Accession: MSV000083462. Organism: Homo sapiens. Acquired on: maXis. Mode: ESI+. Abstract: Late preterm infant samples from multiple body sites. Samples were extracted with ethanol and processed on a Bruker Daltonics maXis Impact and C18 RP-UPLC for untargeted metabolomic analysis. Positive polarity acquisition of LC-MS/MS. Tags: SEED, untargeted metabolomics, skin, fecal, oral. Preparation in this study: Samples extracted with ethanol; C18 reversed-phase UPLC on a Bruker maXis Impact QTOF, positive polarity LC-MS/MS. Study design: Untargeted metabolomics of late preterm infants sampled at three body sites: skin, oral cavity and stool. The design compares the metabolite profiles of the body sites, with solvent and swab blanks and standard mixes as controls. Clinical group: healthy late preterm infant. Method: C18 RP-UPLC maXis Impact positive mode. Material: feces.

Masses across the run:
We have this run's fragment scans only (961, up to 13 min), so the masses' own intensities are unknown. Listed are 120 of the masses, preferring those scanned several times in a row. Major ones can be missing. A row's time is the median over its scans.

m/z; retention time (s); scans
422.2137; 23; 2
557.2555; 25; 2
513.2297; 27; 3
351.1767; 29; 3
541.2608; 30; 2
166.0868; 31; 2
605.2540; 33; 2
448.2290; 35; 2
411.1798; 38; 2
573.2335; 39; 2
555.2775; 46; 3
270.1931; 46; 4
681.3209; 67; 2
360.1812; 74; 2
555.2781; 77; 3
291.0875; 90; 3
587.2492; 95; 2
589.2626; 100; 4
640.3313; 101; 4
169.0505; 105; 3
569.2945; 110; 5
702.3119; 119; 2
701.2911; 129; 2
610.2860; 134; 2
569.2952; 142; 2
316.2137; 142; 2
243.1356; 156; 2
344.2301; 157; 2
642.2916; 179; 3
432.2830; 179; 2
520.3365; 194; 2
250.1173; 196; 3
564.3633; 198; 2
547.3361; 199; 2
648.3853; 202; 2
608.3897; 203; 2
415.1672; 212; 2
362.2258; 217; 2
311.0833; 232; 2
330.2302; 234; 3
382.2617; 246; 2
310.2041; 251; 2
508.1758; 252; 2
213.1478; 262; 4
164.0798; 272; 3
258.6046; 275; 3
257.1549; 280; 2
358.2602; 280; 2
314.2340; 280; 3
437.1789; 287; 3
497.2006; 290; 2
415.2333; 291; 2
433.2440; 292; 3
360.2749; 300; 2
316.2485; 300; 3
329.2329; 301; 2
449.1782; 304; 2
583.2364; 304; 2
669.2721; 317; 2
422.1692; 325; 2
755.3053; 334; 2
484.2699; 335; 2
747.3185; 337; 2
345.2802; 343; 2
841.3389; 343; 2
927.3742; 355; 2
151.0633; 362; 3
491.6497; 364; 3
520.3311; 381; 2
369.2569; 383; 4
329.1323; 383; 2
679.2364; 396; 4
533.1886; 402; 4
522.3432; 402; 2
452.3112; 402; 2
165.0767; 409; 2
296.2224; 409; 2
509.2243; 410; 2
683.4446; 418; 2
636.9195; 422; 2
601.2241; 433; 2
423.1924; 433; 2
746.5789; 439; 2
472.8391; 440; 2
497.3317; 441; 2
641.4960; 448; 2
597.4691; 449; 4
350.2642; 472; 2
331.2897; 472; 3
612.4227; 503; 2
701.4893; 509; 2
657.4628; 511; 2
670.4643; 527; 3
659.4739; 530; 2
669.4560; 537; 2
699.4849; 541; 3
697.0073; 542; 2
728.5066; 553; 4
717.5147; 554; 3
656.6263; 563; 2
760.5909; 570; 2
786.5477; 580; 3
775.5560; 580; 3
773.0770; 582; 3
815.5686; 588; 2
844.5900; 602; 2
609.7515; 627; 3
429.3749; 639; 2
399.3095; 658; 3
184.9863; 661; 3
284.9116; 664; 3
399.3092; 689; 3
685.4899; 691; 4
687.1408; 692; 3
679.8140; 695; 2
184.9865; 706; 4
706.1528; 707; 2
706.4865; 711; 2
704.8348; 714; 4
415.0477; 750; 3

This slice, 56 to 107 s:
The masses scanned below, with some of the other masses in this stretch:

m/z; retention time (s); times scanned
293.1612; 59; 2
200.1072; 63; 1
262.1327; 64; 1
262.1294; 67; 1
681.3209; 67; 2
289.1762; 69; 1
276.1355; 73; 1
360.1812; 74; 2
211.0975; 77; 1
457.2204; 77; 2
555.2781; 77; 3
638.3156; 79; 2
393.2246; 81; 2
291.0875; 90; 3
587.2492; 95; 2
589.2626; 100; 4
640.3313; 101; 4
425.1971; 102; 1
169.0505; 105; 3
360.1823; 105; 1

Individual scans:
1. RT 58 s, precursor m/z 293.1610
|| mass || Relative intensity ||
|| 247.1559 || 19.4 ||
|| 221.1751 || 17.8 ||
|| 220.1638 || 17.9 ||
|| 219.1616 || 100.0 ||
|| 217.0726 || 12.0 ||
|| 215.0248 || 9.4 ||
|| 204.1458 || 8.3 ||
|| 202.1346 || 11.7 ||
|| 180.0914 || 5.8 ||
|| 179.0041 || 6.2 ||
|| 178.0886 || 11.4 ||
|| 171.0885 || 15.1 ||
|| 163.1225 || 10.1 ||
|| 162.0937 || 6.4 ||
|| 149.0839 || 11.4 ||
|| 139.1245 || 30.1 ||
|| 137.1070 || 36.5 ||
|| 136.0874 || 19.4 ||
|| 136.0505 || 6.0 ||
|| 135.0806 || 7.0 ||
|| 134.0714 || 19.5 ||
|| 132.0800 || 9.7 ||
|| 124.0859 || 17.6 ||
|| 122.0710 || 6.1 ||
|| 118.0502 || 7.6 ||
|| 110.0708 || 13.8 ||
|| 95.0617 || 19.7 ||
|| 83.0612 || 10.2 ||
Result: Composition C14H21N4O3+; not identified further. Confidence 0.97. Likely class: Carboxylic acids and derivatives. This scan alone may not settle the call.
Peak formulas, by exact mass: 83.0612 = C4H7N2+ | 95.0617 = C5H7N2+ | 110.0708 = C5H8N3+ | 118.0502 = C4H8NO3+ | 122.0710 = C6H8N3+ | 124.0859 = C6H10N3+ | 132.0800 = C9H10N+ | 134.0714 = C7H8N3+ | 135.0806 = C9H11O+ | 136.0505 = C6H6N3O+ | 136.0874 = C7H10N3+ | 137.1070 = C8H13N2+ | 139.1245 = C8H15N2+ | 149.0839 = C7H9N4+ | 162.0937 = C10H12NO+ | 163.1225 = C10H15N2+ | 171.0885 = C6H11N4O2+ | 178.0886 = C10H12NO2+ | 202.1346 = C12H16N3+ (C2H5NO3 lost) | 219.1616 = C12H19N4+ (C2H2O3 lost) | 221.1751 = C12H21N4+ (C2O3 lost) | 247.1559 = C13H19N4O+ (CH2O2 lost)

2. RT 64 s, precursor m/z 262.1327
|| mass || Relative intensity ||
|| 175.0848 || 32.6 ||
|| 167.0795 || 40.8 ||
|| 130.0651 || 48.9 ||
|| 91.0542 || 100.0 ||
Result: Tentative composition C17H16N3+. Confidence 0.54.
Peak formulas, by exact mass: 91.0542 = C7H7+ | 130.0651 = C9H8N+

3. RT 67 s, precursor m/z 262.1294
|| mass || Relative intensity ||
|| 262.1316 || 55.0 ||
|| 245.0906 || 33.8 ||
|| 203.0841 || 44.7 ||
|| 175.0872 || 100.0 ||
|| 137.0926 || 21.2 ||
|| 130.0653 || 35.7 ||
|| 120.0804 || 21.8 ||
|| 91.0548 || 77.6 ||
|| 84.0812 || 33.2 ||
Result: Fragments with one fitting formula: 84.0812 C5H10N+. Possible markers: 84.0812 (lysine or pipecolate immonium).

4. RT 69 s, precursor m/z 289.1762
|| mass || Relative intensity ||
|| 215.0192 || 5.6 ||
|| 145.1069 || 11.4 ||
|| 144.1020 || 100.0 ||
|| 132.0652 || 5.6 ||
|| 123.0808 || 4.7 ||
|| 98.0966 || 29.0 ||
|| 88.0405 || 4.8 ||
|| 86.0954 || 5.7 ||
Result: Tentative formulas, best first: C13H25N2O5+ 0.61. The first would be C13H24N2O5 as [M+H]+. Under C13H25N2O5+: peaks explained: 144.1020 C7H14NO2+, 132.0652 C5H10NO3+, 123.0808 C8H11O+, 98.0966 C6H12N+, 88.0405 C3H6NO2+, 86.0954 C5H12N+.

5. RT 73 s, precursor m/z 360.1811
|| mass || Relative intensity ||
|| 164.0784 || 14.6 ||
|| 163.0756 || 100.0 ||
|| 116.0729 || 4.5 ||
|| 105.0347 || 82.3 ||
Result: Tentatively Di(propylene glycol) dibenzoate, CC(COCC(C)OC(=O)c1ccccc1)OC(=O)c1ccccc1 (C20H22O5, [M+NH4]+). Confidence 0.63. Likely class: Benzene and substituted derivatives.
Ranked candidates for C20H22O5 [M+NH4]+: Di(propylene glycol) dibenzoate, CC(COCC(C)OC(=O)c1ccccc1)OC(=O)c1ccccc1 (0.63) | 2-(2-benzoyloxypropoxy)propyl benzoate, CC(COC(=O)c1ccccc1)OCC(C)OC(=O)c1ccccc1 (0.14) | 2-(1-benzoyloxypropan-2-yloxy)propyl benzoate, CC(COC(=O)c1ccccc1)OC(C)COC(=O)c1ccccc1 (0.06) | 3-(3-benzoyloxypropoxy)propyl benzoate, O=C(OCCCOCCCOC(=O)c1ccccc1)c1ccccc1 (0.04) | other (0.13)
Peak formulas, by exact mass: 105.0347 = C7H5O+ | 163.0756 = C10H11O2+

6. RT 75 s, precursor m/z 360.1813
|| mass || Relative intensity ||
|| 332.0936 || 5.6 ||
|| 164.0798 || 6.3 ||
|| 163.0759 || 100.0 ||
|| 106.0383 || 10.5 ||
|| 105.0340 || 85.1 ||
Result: Tentatively Di(propylene glycol) dibenzoate, CC(COCC(C)OC(=O)c1ccccc1)OC(=O)c1ccccc1 (C20H22O5, [M+NH4]+). Confidence 0.63. Likely class: Benzene and substituted derivatives.
Ranked candidates for C20H22O5 [M+NH4]+: Di(propylene glycol) dibenzoate, CC(COCC(C)OC(=O)c1ccccc1)OC(=O)c1ccccc1 (0.63) | 2-(2-benzoyloxypropoxy)propyl benzoate, CC(COC(=O)c1ccccc1)OCC(C)OC(=O)c1ccccc1 (0.14) | 2-(1-benzoyloxypropan-2-yloxy)propyl benzoate, CC(COC(=O)c1ccccc1)OC(C)COC(=O)c1ccccc1 (0.06) | 3-(3-benzoyloxypropoxy)propyl benzoate, O=C(OCCCOCCCOC(=O)c1ccccc1)c1ccccc1 (0.04) | other (0.13)
Peak formulas, by exact mass: 105.0340 = C7H5O+ | 163.0759 = C10H11O2+

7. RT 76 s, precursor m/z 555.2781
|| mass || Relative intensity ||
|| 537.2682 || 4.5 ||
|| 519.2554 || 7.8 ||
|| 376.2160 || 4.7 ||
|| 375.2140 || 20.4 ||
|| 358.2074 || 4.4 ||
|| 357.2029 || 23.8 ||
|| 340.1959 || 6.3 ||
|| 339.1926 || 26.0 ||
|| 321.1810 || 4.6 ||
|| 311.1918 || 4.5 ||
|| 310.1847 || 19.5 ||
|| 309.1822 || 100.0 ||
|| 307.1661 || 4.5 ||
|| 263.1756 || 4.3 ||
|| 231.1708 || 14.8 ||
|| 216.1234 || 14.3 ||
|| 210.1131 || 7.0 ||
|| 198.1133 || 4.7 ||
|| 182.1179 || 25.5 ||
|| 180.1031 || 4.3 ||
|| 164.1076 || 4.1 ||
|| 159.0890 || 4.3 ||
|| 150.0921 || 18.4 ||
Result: Tentative formulas, best first: C23H43N2O13+ 0.12. Mass differences fit C6H12O6 to 375.2140, C12H20O10 to 231.1708.

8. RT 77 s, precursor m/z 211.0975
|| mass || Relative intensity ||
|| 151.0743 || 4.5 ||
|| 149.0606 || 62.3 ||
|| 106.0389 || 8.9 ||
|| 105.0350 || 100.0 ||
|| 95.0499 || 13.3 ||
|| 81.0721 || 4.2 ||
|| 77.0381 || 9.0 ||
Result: Likely 2-(2-Hydroxyethoxy)ethyl benzoate, O=C(OCCOCCO)c1ccccc1 (C11H14O4, [M+H]+). Confidence 0.74. Likely class: Benzene and substituted derivatives.
Ranked candidates for C11H14O4 [M+H]+: 2-(2-Hydroxyethoxy)ethyl benzoate, O=C(OCCOCCO)c1ccccc1 (0.74) | other (0.26)
Peak formulas, by exact mass: 77.0381 = C6H5+ phenyl | 81.0721 = C6H9+ | 95.0499 = C6H7O+ | 105.0350 = C7H5O+ benzoyl | 149.0606 = C9H9O2+ (C2H6O2 lost)

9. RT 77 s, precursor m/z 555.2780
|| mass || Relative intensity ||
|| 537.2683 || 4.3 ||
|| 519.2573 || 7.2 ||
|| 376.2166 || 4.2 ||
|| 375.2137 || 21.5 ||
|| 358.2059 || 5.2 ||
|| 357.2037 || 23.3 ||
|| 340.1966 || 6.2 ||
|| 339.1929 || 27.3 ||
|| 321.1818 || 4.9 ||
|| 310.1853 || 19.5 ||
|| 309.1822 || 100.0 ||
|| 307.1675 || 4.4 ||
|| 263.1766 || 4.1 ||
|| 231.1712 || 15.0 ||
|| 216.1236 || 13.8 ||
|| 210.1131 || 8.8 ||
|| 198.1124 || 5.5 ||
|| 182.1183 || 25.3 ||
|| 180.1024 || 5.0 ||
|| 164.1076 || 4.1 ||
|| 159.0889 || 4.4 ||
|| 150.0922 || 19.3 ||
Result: Tentative formulas, best first: C23H43N2O13+ 0.17. Mass differences fit C6H12O6 to 375.2137, C12H20O10 to 231.1712.

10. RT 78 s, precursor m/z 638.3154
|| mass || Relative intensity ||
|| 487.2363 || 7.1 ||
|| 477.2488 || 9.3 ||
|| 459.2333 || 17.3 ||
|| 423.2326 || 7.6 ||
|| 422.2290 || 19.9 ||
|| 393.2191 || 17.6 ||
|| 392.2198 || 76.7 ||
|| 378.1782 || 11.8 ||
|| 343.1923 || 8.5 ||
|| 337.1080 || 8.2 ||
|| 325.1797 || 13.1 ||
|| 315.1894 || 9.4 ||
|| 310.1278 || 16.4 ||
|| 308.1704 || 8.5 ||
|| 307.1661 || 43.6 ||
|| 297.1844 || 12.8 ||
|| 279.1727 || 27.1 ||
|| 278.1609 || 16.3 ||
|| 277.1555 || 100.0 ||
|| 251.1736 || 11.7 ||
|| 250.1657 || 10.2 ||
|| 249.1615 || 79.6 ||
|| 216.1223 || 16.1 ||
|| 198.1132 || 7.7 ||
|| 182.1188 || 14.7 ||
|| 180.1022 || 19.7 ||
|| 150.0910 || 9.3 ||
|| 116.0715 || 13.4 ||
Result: Tentative formulas, best first: C32H48NO12+ 0.10. Fragments with one fitting formula: 116.0715 C5H10NO2+.

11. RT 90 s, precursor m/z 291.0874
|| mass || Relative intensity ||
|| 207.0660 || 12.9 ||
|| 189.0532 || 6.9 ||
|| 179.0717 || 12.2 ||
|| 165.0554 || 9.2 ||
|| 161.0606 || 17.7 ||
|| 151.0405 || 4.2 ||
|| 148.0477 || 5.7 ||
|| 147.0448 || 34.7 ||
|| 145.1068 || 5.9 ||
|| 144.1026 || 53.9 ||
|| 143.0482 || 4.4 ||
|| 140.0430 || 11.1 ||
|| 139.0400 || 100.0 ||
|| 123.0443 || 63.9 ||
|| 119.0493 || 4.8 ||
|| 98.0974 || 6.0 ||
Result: Likely epicatechin, Oc1cc(O)c2c(c1)OC(c1ccc(O)c(O)c1)C(O)C2 (C15H14O6, [M+H]+). Confidence 0.80. Likely class: Flavonoids.
Ranked candidates for C15H14O6 [M+H]+: epicatechin, Oc1cc(O)c2c(c1)OC(c1ccc(O)c(O)c1)C(O)C2 (0.80) | other (0.20)
Peak formulas, by exact mass: 119.0493 = C8H7O+ | 123.0443 = C7H7O2+ | 139.0400 = C7H7O3+ | 147.0448 = C9H7O2+ | 151.0405 = C8H7O3+ | 161.0606 = C10H9O2+ | 165.0554 = C9H9O3+ | 179.0717 = C10H11O3+ | 207.0660 = C11H11O4+ (C4H4O2 lost)

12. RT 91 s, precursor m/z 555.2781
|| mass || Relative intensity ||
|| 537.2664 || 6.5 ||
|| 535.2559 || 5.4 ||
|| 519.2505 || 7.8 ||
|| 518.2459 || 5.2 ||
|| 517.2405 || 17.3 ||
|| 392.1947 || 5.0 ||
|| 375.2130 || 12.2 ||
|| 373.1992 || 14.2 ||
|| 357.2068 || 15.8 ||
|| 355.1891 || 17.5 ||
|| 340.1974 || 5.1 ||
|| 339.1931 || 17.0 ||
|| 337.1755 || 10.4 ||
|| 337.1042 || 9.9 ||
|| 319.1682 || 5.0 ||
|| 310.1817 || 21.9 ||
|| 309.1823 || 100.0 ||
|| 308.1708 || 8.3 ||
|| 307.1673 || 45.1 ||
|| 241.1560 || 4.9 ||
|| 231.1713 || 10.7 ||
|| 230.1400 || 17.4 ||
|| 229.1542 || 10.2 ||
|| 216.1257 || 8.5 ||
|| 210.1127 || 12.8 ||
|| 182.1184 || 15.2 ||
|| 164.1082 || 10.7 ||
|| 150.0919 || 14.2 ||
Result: Tentative formulas, best first: C23H43N2O13+ 0.11. Mass differences fit C6H12O6 to 375.2130, C12H20O10 to 231.1713.

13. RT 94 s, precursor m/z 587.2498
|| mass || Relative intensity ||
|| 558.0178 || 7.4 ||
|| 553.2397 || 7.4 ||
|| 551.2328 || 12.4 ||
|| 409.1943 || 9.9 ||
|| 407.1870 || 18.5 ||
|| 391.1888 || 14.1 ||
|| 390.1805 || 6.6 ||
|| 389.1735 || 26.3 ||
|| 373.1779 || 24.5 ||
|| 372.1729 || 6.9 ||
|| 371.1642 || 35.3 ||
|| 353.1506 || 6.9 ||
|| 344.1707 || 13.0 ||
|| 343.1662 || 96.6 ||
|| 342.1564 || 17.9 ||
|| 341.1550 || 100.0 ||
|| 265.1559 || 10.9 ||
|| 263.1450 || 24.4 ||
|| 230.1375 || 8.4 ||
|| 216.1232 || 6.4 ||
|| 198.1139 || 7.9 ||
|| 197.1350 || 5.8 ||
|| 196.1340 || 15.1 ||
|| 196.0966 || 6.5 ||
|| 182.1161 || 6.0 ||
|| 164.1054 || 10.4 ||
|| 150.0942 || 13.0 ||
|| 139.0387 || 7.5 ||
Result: Tentative formulas, best first: C32H35N4O7+ 0.11. Mass differences fit 2 H2O to 551.2328, C6H12O6 to 407.1870, C12H20O10 to 263.1450.

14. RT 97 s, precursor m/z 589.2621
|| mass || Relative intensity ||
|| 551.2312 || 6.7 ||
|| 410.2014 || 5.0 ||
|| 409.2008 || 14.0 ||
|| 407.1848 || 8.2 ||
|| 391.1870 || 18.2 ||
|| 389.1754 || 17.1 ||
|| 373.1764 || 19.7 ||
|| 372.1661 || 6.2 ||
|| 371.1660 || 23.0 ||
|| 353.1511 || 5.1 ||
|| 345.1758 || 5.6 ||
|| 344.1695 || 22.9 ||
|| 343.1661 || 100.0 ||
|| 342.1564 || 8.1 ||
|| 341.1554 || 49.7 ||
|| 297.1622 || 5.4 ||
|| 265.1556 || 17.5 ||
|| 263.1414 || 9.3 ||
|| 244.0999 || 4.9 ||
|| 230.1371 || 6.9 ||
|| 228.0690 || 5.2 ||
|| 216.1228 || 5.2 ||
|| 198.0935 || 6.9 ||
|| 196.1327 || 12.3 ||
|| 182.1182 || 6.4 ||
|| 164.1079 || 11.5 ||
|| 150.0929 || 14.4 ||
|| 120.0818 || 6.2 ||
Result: Mass differences fit C6H12O6 to 409.2008, C12H20O10 to 265.1556.

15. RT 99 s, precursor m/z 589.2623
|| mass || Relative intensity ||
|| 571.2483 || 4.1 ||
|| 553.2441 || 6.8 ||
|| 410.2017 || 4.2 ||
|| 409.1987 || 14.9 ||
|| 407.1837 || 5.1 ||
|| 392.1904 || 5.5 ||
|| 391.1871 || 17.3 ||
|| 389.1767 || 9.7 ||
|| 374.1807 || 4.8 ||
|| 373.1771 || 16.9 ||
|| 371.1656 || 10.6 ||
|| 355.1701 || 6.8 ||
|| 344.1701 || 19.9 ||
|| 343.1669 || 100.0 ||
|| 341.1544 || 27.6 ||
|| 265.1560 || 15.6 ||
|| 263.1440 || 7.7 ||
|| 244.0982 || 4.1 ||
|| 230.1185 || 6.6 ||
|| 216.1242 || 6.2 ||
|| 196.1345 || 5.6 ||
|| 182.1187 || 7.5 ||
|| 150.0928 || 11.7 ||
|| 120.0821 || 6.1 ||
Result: Tentative formulas, best first: C26H41N2O13+ 0.17. Mass differences fit C6H12O6 to 409.1987, C12H20O10 to 265.1560.

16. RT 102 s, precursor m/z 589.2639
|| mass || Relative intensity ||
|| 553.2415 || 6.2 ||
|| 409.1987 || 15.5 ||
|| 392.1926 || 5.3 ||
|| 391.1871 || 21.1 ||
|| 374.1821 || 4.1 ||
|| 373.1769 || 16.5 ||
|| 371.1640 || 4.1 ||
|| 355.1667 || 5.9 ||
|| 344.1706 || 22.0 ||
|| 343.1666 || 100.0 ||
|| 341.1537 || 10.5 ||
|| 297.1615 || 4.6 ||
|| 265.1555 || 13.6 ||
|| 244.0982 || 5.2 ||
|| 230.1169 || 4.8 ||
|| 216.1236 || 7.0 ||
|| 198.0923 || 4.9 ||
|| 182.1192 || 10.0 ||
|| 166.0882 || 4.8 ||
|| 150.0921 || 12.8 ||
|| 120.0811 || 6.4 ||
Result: Tentative composition C26H41N2O13+. Confidence 0.65.
Peak formulas, by exact mass: 120.0811 = C8H10N+ | 150.0921 = C9H12NO+ | 166.0882 = C9H12NO2+ | 182.1192 = C10H16NO2+ | 198.0923 = C13H12NO+ | 216.1236 = C10H18NO4+ | 244.0982 = C14H14NO3+ | 265.1555 = C14H21N2O3+ | 297.1615 = C18H21N2O2+ | 409.1987 = C20H29N2O7+ | 553.2415 = C26H37N2O11+ (2 H2O lost)

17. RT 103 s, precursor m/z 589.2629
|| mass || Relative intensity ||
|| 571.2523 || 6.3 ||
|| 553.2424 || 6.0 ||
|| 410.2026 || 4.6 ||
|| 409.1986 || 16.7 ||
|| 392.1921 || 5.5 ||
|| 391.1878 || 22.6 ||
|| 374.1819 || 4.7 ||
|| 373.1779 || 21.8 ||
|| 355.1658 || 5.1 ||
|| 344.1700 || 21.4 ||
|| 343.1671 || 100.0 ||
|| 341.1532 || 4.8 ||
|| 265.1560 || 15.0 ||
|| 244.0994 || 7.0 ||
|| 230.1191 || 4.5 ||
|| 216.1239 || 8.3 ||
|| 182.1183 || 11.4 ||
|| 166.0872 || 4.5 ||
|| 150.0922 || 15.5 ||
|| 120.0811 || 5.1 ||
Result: Tentative composition C26H41N2O13+. Confidence 0.65.
Peak formulas, by exact mass: 120.0811 = C8H10N+ | 150.0922 = C9H12NO+ | 166.0872 = C9H12NO2+ | 182.1183 = C10H16NO2+ | 216.1239 = C10H18NO4+ | 230.1191 = C14H16NO2+ | 244.0994 = C14H14NO3+ | 265.1560 = C14H21N2O3+ | 409.1986 = C20H29N2O7+ | 553.2424 = C26H37N2O11+ (2 H2O lost) | 571.2523 = C26H39N2O12+ (H2O lost)

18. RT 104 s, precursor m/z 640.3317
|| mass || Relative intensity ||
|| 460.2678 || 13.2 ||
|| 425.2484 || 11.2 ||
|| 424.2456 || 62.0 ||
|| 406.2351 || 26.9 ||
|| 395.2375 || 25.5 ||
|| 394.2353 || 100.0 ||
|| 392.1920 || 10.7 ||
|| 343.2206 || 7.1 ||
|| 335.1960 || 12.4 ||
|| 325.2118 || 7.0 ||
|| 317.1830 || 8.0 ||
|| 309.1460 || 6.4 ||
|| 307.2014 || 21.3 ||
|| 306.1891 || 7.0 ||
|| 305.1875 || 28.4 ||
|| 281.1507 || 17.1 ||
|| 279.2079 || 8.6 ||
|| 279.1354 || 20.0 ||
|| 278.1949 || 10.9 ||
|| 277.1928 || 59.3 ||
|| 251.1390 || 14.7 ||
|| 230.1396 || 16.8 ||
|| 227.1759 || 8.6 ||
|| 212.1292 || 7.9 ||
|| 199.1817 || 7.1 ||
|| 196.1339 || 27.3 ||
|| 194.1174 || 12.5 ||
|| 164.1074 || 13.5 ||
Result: Tentative formulas, best first: C32H50NO12+ 0.53. Under C32H50NO12+: assigned product ions: 460.2678 C26H38NO6+, 392.1920 C17H30NO9+, 230.1396 C11H20NO4+, 212.1292 C11H18NO3+, 196.1339 C11H18NO2+, 194.1174 C11H16NO2+, 164.1074 C10H14NO+. Mass differences fit C6H12O6 to 460.2678.

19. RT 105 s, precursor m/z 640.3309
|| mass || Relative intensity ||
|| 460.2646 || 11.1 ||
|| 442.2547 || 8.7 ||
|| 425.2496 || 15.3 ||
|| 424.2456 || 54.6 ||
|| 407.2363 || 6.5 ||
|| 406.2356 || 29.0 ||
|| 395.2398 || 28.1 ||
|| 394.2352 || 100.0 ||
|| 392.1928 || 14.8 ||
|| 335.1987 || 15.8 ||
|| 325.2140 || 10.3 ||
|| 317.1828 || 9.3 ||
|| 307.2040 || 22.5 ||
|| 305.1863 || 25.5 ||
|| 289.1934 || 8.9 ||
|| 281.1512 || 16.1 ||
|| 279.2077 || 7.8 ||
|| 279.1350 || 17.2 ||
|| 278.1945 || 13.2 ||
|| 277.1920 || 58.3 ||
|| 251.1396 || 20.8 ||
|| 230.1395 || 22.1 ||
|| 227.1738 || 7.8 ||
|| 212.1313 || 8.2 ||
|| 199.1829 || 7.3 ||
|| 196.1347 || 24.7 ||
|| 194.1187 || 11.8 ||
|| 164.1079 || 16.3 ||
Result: Tentative formulas, best first: C32H51NO10P+ 0.31; C39H46NO7+ 0.21.

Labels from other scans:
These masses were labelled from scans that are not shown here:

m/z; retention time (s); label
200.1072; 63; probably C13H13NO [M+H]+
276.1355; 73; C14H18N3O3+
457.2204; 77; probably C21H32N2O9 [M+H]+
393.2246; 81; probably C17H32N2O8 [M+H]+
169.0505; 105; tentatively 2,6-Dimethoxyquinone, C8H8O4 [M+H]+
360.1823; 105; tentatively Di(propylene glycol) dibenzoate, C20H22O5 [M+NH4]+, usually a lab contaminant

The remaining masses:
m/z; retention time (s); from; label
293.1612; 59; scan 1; probably C14H21N4O3+
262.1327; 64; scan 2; tentatively C17H16N3+
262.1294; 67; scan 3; unknown
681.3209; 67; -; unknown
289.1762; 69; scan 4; unknown
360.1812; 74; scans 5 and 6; tentatively Di(propylene glycol) dibenzoate, C20H22O5 [M+NH4]+, usually a lab contaminant
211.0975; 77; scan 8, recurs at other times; likely 2-(2-Hydroxyethoxy)ethyl benzoate, C11H14O4 [M+H]+, usually a lab contaminant (perhaps background, or a peak's tail)
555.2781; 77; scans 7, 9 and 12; unknown
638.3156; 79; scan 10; unknown
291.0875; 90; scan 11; likely epicatechin, C15H14O6 [M+H]+
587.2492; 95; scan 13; unknown
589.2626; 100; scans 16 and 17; tentatively C26H41N2O13+
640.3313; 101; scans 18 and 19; unknown
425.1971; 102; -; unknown